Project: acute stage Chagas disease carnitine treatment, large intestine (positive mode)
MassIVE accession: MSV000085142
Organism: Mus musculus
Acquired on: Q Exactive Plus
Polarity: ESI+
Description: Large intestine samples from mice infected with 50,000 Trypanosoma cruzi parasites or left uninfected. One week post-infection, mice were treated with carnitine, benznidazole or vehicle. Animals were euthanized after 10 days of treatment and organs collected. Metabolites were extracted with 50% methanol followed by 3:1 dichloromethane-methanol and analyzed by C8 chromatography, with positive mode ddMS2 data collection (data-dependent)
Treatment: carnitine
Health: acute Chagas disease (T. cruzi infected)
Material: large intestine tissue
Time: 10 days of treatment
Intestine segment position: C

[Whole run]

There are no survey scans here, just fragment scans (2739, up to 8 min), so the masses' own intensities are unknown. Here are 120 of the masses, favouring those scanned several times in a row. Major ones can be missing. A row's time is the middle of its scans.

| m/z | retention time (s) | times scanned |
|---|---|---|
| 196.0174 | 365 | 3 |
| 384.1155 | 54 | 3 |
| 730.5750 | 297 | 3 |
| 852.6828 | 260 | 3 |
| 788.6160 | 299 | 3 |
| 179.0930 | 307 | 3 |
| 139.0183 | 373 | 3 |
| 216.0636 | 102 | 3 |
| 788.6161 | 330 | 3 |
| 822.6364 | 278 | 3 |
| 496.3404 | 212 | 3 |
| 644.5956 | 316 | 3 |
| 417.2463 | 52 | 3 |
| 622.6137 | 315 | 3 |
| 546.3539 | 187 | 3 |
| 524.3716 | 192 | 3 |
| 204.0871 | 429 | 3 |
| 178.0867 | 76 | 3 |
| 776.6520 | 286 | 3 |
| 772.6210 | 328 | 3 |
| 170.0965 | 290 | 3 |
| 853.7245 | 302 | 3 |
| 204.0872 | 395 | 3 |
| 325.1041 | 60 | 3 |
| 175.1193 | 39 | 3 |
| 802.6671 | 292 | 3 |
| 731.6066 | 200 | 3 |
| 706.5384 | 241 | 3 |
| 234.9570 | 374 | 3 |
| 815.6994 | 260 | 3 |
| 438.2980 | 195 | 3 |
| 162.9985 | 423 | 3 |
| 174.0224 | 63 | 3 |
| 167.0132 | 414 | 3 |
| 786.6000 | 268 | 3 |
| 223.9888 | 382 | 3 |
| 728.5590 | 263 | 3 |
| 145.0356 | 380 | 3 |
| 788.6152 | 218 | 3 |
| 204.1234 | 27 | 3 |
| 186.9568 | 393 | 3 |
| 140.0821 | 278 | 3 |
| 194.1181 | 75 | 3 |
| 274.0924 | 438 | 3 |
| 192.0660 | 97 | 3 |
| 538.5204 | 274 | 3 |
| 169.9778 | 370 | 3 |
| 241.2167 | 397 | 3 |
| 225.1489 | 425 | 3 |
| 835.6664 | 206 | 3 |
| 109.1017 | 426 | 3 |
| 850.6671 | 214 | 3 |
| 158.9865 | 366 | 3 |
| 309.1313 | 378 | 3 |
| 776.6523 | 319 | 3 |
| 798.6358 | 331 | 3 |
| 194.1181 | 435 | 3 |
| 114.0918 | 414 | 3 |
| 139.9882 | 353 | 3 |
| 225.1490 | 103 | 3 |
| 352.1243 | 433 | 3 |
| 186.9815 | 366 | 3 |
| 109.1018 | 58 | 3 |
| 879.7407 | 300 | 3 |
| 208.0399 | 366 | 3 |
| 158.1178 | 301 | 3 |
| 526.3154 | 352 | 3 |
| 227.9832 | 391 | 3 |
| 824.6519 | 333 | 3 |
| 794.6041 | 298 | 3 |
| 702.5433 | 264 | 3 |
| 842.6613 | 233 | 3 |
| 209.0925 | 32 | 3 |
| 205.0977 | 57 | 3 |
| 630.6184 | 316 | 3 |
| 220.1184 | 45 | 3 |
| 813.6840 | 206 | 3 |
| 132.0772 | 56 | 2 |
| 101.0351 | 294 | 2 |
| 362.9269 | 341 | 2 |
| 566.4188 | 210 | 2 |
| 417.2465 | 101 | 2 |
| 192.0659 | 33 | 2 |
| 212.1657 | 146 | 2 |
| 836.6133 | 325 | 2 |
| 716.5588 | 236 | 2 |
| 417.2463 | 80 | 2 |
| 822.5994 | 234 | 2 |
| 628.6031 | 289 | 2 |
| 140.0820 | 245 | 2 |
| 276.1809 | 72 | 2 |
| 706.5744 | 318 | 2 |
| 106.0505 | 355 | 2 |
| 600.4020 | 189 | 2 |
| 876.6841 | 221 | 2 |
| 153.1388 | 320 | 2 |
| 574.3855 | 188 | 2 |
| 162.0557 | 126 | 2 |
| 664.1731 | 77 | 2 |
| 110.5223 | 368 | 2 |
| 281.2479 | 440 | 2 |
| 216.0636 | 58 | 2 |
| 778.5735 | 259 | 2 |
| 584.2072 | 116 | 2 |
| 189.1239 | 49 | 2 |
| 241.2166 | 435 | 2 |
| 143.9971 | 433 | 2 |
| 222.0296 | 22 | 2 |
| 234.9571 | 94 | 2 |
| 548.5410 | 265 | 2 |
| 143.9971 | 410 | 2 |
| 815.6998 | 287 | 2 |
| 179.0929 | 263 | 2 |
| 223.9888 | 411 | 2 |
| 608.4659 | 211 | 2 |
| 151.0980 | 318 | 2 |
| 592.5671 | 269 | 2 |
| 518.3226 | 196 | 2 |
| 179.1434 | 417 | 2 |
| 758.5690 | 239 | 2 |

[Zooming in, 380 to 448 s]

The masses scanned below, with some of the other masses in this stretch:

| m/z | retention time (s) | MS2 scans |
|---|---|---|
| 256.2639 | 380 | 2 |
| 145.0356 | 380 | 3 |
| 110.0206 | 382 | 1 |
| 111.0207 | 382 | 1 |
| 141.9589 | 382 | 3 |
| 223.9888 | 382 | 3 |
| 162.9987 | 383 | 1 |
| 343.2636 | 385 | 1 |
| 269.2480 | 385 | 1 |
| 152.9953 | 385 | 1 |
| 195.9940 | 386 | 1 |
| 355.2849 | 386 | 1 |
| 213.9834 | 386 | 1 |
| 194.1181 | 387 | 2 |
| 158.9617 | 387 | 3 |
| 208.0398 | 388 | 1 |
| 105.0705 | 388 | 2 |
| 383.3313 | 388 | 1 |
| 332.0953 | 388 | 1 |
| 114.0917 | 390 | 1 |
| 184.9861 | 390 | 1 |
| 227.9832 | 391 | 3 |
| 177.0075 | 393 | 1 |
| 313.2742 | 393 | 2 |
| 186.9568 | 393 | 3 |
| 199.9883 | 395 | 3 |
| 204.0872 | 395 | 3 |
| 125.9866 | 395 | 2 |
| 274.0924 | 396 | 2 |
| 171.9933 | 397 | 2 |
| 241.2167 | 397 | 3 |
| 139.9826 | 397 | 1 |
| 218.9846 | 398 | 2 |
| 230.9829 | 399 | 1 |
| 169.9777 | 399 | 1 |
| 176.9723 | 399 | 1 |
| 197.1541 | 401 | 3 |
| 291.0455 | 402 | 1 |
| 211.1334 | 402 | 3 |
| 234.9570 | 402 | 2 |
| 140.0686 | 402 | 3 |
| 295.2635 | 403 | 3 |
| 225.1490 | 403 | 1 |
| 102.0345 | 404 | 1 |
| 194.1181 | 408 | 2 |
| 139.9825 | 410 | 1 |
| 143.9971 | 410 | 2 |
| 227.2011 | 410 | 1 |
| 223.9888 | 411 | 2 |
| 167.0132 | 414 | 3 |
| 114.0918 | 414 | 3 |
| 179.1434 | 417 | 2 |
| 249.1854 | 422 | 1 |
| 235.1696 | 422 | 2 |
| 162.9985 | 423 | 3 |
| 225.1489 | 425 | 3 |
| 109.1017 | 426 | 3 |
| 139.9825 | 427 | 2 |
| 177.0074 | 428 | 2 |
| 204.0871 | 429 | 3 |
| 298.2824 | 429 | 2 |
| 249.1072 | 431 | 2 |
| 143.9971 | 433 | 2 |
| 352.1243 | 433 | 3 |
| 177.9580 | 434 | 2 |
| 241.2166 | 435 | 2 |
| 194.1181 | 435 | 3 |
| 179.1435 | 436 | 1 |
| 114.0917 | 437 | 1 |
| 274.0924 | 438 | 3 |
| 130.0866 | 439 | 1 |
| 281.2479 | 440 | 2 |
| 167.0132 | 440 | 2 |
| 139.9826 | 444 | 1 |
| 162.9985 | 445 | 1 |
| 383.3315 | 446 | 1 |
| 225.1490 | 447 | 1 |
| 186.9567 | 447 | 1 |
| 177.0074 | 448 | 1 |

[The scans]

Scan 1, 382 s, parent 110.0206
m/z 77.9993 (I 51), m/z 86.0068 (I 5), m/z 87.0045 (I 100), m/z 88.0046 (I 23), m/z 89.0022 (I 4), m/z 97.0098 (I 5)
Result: Reads as inorganic or metal-containing ion. A better scan would help confirm this. Estimated probability 0.89.

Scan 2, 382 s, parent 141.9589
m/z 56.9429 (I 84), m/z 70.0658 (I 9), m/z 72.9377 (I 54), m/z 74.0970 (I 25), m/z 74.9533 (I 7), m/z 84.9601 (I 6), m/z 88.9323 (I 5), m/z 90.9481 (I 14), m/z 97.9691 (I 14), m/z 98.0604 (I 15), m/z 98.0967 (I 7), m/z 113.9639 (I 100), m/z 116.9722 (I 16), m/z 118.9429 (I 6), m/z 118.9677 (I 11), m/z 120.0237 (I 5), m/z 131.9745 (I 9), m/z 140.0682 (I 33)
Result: Likely iron adduct ion: FeC3H4NO2+. Estimated probability 0.97.

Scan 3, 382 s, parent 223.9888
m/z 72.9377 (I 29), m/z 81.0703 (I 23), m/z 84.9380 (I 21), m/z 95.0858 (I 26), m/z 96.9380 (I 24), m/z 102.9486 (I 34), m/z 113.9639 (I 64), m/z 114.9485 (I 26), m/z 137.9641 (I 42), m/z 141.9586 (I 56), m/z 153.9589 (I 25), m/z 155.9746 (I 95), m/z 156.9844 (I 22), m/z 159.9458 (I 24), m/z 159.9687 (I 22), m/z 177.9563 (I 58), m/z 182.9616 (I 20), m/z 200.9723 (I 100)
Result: Reads as inorganic or metal-containing ion. Estimated probability 0.65.

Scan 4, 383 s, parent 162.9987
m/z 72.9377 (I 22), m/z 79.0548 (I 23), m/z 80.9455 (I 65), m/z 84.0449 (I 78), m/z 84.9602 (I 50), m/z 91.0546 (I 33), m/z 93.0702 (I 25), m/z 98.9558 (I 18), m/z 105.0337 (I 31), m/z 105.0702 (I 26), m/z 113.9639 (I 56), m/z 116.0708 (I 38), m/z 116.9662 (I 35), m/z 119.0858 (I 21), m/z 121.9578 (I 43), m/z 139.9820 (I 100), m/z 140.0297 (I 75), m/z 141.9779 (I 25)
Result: Reads as inorganic or metal-containing ion. A better scan would help confirm this. Estimated probability 0.78.

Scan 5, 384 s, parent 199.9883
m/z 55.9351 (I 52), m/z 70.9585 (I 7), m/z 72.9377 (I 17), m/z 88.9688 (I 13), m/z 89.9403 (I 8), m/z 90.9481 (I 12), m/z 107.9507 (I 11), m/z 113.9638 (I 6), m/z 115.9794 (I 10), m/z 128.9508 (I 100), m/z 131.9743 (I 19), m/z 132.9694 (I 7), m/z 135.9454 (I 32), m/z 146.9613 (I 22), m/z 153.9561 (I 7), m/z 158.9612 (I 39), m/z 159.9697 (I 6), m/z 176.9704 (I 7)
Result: Reads as inorganic or metal-containing ion. Estimated probability 0.80.

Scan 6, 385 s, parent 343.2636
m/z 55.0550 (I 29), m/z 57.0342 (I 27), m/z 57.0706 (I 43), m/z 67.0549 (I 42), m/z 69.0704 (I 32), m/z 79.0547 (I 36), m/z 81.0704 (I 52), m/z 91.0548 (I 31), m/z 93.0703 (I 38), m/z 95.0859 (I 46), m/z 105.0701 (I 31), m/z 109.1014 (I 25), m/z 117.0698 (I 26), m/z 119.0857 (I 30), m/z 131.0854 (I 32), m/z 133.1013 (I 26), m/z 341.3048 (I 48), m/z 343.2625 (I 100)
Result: By mass alone: 133.1013 C10H13+, 131.0854 C10H11+, 119.0857 C9H11+, 117.0698 C9H9+, 109.1014 C8H13+, 105.0701 C8H9+, 95.0859 C7H11+, 93.0703 C7H9+, 91.0548 C7H7+, 81.0704 C6H9+, 79.0547 C6H7+, 69.0704 C5H9+, 67.0549 C5H7+, 57.0706 C4H9+, 57.0342 C3H5O+, 55.0550 C4H7+. Often a marker: 91.0548 (benzyl or tropylium); isomers are possible.

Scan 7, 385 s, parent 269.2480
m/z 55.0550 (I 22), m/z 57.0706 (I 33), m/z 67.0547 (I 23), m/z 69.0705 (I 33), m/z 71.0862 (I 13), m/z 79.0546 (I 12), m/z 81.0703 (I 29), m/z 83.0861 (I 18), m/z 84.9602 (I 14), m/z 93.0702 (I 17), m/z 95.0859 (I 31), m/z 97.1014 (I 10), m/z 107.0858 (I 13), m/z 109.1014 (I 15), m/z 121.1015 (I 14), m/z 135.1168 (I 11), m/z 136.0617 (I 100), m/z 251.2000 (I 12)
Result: The ion is C17H33O2+. Estimated probability 0.99.
Annotated peaks: 135.1168: C10H15+; 121.1015: C9H13+; 109.1014: C8H13+; 107.0858: C8H11+; 97.1014: C7H13+; 95.0859: C7H11+; 93.0702: C7H9+; 83.0861: C6H11+; 81.0703: C6H9+; 79.0546: C6H7+; 71.0862: C5H11+; 69.0705: C5H9+; 67.0547: C5H7+; 57.0706: C4H9+; 55.0550: C4H7+

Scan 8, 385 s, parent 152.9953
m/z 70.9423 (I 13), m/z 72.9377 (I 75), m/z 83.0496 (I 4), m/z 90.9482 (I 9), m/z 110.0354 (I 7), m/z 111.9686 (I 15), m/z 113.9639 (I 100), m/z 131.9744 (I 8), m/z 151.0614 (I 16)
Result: Reads as inorganic or metal-containing ion. Estimated probability 0.80.

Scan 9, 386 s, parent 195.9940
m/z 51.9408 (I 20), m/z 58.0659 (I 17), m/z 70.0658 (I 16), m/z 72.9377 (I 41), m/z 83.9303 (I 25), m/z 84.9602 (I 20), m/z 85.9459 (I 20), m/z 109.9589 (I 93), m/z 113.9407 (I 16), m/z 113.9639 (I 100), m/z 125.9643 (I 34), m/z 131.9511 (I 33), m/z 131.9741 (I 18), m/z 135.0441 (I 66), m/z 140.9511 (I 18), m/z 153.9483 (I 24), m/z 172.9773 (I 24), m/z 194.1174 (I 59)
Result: Reads as inorganic or metal-containing ion. Estimated probability 0.80.

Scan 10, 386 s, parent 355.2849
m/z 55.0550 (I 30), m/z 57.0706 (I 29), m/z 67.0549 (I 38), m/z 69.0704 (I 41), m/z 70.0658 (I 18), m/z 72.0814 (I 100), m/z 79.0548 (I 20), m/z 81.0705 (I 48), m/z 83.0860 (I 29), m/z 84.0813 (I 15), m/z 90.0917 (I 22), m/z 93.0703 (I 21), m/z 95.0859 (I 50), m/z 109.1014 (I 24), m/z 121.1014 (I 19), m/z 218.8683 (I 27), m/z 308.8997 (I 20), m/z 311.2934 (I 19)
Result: By mass alone: 121.1014 C9H13+, 109.1014 C8H13+, 95.0859 C7H11+, 93.0703 C7H9+, 90.0917 C4H12NO+, 84.0813 C5H10N+, 83.0860 C6H11+, 81.0705 C6H9+, 79.0548 C6H7+, 72.0814 C4H10N+, 70.0658 C4H8N+, 69.0704 C5H9+, 67.0549 C5H7+, 57.0706 C4H9+, 55.0550 C4H7+. Often a marker: 70.0658 (proline immonium); isomers are possible.

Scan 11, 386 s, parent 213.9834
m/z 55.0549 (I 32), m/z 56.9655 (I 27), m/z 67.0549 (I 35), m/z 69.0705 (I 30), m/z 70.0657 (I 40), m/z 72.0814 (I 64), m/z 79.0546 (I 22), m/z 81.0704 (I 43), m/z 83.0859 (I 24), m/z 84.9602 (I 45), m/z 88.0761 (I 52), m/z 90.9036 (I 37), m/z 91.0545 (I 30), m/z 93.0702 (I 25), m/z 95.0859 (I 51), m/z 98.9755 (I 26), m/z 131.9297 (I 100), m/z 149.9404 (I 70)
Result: Reads as inorganic or metal-containing ion. A better scan would help confirm this. Estimated probability 0.78.

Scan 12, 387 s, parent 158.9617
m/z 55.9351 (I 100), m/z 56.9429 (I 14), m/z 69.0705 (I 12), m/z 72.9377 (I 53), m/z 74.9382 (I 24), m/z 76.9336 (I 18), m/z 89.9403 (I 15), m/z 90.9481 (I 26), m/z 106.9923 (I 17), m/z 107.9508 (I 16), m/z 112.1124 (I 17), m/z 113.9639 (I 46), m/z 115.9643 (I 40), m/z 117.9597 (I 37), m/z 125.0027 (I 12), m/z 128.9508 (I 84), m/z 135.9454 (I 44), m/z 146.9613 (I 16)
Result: Reads as salt cluster ion. Estimated probability 0.80.

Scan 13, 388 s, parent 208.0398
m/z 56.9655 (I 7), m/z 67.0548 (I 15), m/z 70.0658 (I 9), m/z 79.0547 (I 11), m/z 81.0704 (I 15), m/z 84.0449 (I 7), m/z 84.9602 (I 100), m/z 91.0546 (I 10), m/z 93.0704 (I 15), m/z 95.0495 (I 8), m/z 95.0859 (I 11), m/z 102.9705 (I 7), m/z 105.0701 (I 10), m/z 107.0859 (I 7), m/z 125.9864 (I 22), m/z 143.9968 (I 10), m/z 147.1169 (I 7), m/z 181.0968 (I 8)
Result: Reads as inorganic or metal-containing ion. A better scan would help confirm this. Estimated probability 0.78.

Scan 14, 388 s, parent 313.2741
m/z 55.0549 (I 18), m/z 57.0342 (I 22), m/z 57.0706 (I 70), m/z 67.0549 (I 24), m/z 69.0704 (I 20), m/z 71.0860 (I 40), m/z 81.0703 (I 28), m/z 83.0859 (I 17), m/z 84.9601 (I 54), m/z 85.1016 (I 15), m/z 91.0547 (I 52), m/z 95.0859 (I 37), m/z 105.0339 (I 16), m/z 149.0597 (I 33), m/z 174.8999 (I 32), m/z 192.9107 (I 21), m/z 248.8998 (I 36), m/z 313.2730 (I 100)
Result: A weak lead: MG 16:0, C19H38O4, [M+H-H2O]+. Estimated probability 0.54.
Annotated peaks: 313.2730: C19H37O3+ precursor; 95.0859: C7H11+; 91.0547: C7H7+; 85.1016: C6H13+; 83.0859: C6H11+; 81.0703: C6H9+; 71.0860: C5H11+; 69.0704: C5H9+; 67.0549: C5H7+; 57.0706: C4H9+; 57.0342: C3H5O+; 55.0549: C4H7+

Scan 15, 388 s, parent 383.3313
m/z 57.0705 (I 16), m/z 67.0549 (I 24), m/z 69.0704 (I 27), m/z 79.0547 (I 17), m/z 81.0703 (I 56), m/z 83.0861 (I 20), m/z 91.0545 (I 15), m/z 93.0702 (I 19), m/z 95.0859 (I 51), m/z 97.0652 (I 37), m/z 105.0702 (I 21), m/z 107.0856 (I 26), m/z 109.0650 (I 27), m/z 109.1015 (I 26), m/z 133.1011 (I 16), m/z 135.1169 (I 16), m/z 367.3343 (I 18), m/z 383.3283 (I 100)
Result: By mass alone: 135.1169 C10H15+, 133.1011 C10H13+, 109.1015 C8H13+, 109.0650 C7H9O+, 107.0856 C8H11+, 105.0702 C8H9+, 97.0652 C6H9O+, 95.0859 C7H11+, 93.0702 C7H9+, 91.0545 C7H7+, 83.0861 C6H11+, 81.0703 C6H9+, 79.0547 C6H7+, 69.0704 C5H9+, 67.0549 C5H7+, 57.0705 C4H9+. Often a marker: 91.0545 (benzyl or tropylium); isomers are possible.

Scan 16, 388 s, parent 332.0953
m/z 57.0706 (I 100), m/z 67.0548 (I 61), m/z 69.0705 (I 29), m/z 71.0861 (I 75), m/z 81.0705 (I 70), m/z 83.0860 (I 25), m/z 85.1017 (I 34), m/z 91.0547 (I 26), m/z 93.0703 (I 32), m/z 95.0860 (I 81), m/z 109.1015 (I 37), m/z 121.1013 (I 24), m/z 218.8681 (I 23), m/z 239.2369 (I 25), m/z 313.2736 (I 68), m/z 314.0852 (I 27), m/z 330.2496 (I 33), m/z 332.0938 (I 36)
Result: Likely formula C11H19NO9 ([M+Na]+, ion C11H19NNaO9+). Another ion of the same compound would help confirm this. Estimated probability 0.75.
Annotated peaks: 332.0938: C11H19NNaO9+ precursor; 314.0852: C11H17NNaO8+ (H2O lost); 121.1013: C9H13+; 109.1015: C8H13+; 95.0860: C7H11+; 93.0703: C7H9+; 91.0547: C7H7+; 85.1017: C6H13+; 83.0860: C6H11+; 81.0705: C6H9+; 71.0861: C5H11+; 69.0705: C5H9+; 67.0548: C5H7+; 57.0706: C4H9+

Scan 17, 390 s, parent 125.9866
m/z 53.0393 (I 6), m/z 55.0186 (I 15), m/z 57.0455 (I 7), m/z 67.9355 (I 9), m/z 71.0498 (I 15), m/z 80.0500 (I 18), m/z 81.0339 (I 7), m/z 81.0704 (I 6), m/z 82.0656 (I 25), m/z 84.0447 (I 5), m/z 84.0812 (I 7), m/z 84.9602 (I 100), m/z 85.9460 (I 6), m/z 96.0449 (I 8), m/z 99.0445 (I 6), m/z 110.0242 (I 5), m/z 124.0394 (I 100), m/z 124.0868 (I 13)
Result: No confident match or formula.

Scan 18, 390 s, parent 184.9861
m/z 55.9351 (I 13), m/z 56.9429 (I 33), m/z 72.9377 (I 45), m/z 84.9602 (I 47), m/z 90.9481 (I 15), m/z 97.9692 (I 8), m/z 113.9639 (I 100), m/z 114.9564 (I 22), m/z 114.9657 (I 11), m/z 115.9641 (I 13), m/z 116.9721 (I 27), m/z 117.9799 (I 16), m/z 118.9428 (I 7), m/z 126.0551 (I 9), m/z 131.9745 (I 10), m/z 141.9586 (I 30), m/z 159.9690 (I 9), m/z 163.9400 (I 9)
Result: Reads as inorganic or metal-containing ion. Estimated probability 0.80.

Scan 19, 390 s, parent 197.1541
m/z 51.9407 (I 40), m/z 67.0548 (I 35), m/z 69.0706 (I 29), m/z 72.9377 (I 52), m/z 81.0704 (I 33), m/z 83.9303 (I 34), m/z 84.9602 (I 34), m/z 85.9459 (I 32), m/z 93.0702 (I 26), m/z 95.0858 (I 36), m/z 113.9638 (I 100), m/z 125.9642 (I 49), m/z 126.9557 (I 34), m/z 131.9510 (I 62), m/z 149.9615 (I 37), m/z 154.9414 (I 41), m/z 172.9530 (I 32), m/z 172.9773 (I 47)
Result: By mass alone: 95.0858 C7H11+, 93.0702 C7H9+, 81.0704 C6H9+, 69.0706 C5H9+, 67.0548 C5H7+.

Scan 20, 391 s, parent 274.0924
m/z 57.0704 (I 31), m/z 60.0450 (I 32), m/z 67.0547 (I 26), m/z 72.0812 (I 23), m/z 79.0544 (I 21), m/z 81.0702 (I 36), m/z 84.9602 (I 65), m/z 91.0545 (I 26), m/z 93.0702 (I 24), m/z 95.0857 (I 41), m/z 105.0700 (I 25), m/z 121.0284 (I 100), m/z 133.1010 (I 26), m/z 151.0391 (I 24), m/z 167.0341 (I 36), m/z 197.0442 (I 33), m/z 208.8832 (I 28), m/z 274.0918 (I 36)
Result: Tentatively 5-N-Acetyl-2-deoxy-2,3-didehydro-neuraminic acid, CC(=O)NC1C(O)C=C(C(=O)O)OC1C(O)C(O)CO or a related isomer (C11H17NO8, [M+H-H2O]+). Estimated probability 0.52.
Candidates for C11H17NO8 [M+H-H2O]+, with the chance of each: 5-N-Acetyl-2-deoxy-2,3-didehydro-neuraminic acid, CC(=O)NC1C(O)C=C(C(=O)O)OC1C(O)C(O)CO: 0.48; CC(=O)NC1C2CC(O)(OC1C(O)C(O)CO)C(=O)O2: 0.06; none of these: 0.46
Annotated peaks: 274.0918: C11H16NO7+ precursor; 197.0442: C9H9O5+ (C2H7NO2 lost); 167.0341: C8H7O4+; 151.0391: C8H7O3+; 133.1010: C10H13+; 121.0284: C7H5O2+; 105.0700: C8H9+; 95.0857: C7H11+; 93.0702: C7H9+; 91.0545: C7H7+; 81.0702: C6H9+; 79.0544: C6H7+; 72.0812: C4H10N+; 67.0547: C5H7+; 60.0450: C2H6NO+; 57.0704: C4H9+

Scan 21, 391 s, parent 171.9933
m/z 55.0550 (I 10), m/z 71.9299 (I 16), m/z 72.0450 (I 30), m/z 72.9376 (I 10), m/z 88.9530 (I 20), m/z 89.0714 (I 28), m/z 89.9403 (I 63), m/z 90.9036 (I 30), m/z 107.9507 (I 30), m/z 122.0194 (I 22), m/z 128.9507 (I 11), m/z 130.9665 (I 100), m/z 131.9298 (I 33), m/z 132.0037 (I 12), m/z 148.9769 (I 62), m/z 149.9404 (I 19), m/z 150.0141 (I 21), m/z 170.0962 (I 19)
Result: Reads as inorganic or metal-containing ion. A better scan would help confirm this. Estimated probability 0.78.

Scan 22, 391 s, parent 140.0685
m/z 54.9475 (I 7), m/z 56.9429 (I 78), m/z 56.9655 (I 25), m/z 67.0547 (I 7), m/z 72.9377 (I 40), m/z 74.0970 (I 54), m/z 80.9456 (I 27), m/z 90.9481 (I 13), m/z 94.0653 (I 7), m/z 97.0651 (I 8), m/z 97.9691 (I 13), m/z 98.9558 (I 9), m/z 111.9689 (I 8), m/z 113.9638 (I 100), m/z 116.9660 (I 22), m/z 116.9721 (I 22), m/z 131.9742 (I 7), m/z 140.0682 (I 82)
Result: Reads as inorganic or metal-containing ion. A better scan would help confirm this. Estimated probability 0.78.

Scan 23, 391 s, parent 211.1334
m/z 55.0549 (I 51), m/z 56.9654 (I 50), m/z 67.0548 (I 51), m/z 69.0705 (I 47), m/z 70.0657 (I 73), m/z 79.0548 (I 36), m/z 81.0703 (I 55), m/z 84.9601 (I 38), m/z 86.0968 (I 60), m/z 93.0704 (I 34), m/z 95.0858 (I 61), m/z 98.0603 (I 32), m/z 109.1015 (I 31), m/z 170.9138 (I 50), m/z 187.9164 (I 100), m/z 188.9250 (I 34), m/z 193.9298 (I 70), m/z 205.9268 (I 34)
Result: By mass alone: 109.1015 C8H13+, 95.0858 C7H11+, 93.0704 C7H9+, 86.0968 C5H12N+, 81.0703 C6H9+, 79.0548 C6H7+, 69.0705 C5H9+, 67.0548 C5H7+, 55.0549 C4H7+. Often a marker: 86.0968 (leucine or isoleucine immonium); isomers are possible.

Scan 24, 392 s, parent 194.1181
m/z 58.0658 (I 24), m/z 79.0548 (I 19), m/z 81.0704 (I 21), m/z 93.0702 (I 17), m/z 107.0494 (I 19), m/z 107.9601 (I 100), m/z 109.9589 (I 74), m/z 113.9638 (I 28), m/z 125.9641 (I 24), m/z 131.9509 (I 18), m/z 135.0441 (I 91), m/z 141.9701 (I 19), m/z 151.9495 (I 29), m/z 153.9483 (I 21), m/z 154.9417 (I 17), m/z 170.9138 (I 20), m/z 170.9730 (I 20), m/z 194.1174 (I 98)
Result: Likely formula C11H15NO2 ([M+H]+, ion C11H16NO2+). Some main peaks are unassigned, so the spectrum may be mixed.

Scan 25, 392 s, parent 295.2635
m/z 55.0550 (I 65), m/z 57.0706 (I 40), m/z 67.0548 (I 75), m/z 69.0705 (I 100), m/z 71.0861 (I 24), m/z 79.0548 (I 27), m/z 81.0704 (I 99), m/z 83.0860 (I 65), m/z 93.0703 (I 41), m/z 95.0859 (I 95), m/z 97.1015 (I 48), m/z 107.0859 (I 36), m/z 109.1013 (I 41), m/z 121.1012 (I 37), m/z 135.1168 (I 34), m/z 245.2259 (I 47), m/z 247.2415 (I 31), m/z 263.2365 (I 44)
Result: A weak lead: FA 18:1;O methyl ester, C19H36O3, [M+H-H2O]+. Estimated probability 0.65.
Annotated peaks: 263.2365: C18H31O+ (CH4O lost); 135.1168: C10H15+; 121.1012: C9H13+; 109.1013: C8H13+; 107.0859: C8H11+; 97.1015: C7H13+; 95.0859: C7H11+; 93.0703: C7H9+; 83.0860: C6H11+; 81.0704: C6H9+; 79.0548: C6H7+; 71.0861: C5H11+; 69.0705: C5H9+; 67.0548: C5H7+; 57.0706: C4H9+; 55.0550: C4H7+

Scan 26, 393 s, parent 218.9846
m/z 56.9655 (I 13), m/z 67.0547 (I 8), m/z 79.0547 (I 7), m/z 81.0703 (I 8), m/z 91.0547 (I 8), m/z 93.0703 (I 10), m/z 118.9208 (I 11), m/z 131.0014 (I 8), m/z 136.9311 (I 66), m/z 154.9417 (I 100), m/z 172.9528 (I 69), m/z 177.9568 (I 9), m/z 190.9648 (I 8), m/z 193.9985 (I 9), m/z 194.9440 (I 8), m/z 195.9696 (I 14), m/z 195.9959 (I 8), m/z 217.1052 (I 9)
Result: Reads as inorganic or metal-containing ion. A better scan would help confirm this. Estimated probability 0.78.

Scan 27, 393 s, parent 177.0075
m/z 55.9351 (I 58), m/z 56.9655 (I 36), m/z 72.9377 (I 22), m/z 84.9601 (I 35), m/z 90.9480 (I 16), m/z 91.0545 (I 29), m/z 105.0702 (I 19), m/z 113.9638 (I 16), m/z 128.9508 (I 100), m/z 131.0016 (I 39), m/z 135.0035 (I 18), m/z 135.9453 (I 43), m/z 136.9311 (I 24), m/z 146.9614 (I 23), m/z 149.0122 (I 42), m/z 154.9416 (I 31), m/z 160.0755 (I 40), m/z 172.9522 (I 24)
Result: Likely iron adduct ion: FeC2H9N4O2+. Estimated probability 0.94.

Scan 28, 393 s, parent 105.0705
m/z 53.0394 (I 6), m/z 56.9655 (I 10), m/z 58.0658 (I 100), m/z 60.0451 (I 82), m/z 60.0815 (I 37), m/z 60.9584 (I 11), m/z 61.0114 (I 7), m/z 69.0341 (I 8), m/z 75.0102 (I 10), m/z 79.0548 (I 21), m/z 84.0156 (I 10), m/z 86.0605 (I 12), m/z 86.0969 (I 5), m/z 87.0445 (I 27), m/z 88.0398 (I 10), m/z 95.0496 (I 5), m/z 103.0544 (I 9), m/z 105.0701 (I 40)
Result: Ion formula probably C8H9+. Possibly formed in the source. Some main peaks are unassigned, so the spectrum may be mixed.

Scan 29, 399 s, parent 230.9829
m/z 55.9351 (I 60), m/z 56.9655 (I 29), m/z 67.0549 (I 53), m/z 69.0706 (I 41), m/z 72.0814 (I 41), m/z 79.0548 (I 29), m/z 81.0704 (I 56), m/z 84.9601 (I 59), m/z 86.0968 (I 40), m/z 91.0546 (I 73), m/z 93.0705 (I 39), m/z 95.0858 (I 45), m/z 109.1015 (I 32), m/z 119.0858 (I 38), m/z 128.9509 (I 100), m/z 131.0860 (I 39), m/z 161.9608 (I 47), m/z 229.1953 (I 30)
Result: Likely iron adduct ion: FeC6H9NO5+. A better scan would help confirm this. Estimated probability 0.88.

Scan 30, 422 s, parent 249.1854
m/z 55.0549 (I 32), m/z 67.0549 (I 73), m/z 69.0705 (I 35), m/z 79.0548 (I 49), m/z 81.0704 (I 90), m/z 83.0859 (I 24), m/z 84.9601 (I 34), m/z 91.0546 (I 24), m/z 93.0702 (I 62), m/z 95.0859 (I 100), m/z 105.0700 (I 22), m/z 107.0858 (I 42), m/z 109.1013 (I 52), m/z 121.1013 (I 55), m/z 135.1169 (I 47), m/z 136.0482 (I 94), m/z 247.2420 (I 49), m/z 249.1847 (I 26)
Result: The ion is C16H25O2+. Estimated probability 1.00.
Annotated peaks: 249.1847: C16H25O2+ precursor; 135.1169: C10H15+; 121.1013: C9H13+; 109.1013: C8H13+; 107.0858: C8H11+; 105.0700: C8H9+; 95.0859: C7H11+; 93.0702: C7H9+; 91.0546: C7H7+; 83.0859: C6H11+; 81.0704: C6H9+; 79.0548: C6H7+; 69.0705: C5H9+; 67.0549: C5H7+; 55.0549: C4H7+

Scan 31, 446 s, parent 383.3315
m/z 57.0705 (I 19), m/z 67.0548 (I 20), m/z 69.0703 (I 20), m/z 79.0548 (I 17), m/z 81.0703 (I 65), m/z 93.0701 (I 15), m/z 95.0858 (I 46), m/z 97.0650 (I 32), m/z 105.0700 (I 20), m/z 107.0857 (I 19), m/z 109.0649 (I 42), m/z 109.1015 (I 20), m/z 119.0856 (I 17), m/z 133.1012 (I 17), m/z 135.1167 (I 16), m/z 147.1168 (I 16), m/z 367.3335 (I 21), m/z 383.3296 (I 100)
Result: The ion is C27H43O+. Estimated probability 0.99. Likely class: Steroids and steroid derivatives.
Annotated peaks: 383.3296: C27H43O+ precursor; 147.1168: C11H15+; 135.1167: C10H15+; 133.1012: C10H13+; 119.0856: C9H11+; 109.1015: C8H13+; 109.0649: C7H9O+; 107.0857: C8H11+; 105.0700: C8H9+; 97.0650: C6H9O+; 95.0858: C7H11+; 93.0701: C7H9+; 81.0703: C6H9+; 79.0548: C6H7+; 69.0703: C5H9+; 67.0548: C5H7+; 57.0705: C4H9+

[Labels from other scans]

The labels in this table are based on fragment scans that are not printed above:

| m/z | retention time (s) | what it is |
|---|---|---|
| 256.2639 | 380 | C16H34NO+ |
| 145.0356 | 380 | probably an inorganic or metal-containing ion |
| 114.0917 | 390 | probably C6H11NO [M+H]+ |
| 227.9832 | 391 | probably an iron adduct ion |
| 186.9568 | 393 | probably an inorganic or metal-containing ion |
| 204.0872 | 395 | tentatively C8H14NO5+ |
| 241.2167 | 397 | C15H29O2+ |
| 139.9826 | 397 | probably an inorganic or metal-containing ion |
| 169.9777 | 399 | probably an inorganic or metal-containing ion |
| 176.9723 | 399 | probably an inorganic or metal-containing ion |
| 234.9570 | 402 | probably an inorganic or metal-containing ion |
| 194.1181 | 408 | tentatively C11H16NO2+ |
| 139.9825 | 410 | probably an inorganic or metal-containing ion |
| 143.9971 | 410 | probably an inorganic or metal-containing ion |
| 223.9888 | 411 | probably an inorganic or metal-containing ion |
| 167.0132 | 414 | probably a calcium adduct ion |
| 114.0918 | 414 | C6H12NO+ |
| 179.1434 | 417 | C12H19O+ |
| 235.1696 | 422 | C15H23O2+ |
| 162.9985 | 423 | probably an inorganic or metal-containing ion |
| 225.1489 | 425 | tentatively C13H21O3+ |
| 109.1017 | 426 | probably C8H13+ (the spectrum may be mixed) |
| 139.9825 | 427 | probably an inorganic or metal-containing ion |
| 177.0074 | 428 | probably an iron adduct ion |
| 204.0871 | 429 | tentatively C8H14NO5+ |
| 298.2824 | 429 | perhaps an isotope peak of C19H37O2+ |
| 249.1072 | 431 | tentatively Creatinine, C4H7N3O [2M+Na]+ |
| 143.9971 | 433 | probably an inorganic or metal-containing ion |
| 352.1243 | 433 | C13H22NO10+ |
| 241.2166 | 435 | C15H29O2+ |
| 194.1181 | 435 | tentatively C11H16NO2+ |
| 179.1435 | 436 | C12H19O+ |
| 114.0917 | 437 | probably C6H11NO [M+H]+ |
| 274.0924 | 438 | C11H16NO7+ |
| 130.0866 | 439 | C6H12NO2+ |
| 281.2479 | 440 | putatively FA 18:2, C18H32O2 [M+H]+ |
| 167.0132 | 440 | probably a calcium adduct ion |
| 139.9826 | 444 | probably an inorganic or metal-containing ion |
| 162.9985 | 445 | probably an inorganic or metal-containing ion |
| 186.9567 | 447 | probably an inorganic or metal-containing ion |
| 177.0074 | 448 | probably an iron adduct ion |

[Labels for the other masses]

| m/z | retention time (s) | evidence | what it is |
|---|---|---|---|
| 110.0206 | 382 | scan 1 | probably an inorganic or metal-containing ion |
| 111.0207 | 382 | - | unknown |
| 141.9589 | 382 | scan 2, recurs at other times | probably an iron adduct ion (perhaps background, or a peak's tail) |
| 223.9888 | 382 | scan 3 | probably an inorganic or metal-containing ion |
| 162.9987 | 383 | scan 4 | probably an inorganic or metal-containing ion |
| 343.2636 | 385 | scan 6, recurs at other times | unknown (perhaps background, or a peak's tail) |
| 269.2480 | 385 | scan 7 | C17H33O2+ |
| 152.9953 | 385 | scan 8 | probably an inorganic or metal-containing ion |
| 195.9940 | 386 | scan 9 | probably an inorganic or metal-containing ion |
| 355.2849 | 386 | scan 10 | unknown |
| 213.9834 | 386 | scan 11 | probably an inorganic or metal-containing ion |
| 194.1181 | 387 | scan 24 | probably C11H15NO2 [M+H]+ (the spectrum may be mixed) |
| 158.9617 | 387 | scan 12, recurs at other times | probably a salt cluster ion (perhaps background, or a peak's tail) |
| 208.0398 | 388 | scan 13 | probably an inorganic or metal-containing ion |
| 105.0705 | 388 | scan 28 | tentatively C8H9+ (the spectrum may be mixed) |
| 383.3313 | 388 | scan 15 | unknown |
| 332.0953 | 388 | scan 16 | probably C11H19NO9 [M+Na]+ |
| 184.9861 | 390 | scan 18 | probably an inorganic or metal-containing ion |
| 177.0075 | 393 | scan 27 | probably an iron adduct ion |
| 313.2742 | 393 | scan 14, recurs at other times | tentatively MG 16:0, C19H38O4 [M+H-H2O]+ (perhaps background, or a peak's tail) |
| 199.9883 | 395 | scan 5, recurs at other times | probably an inorganic or metal-containing ion (perhaps background, or a peak's tail) |
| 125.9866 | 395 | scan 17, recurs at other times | unknown (perhaps background, or a peak's tail) |
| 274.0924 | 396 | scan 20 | tentatively 5-N-Acetyl-2-deoxy-2,3-didehydro-neuraminic acid or an isomer, C11H17NO8 [M+H-H2O]+ |
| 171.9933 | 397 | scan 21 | probably an inorganic or metal-containing ion |
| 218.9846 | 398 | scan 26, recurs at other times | probably an inorganic or metal-containing ion (perhaps background, or a peak's tail) |
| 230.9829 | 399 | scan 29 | probably an iron adduct ion |
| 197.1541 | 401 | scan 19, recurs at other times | unknown (perhaps background, or a peak's tail) |
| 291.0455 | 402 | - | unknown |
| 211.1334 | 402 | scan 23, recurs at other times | unknown (perhaps background, or a peak's tail) |
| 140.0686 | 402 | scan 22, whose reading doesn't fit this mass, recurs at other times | unknown (perhaps background, or a peak's tail) |
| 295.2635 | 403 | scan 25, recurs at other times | tentatively FA 18:1;O methyl ester, C19H36O3 [M+H-H2O]+ (perhaps background, or a peak's tail) |
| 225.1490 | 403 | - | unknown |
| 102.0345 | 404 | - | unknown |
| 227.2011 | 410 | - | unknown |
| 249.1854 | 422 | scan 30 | C16H25O2+ |
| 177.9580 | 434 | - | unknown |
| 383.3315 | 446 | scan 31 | C27H43O+ |
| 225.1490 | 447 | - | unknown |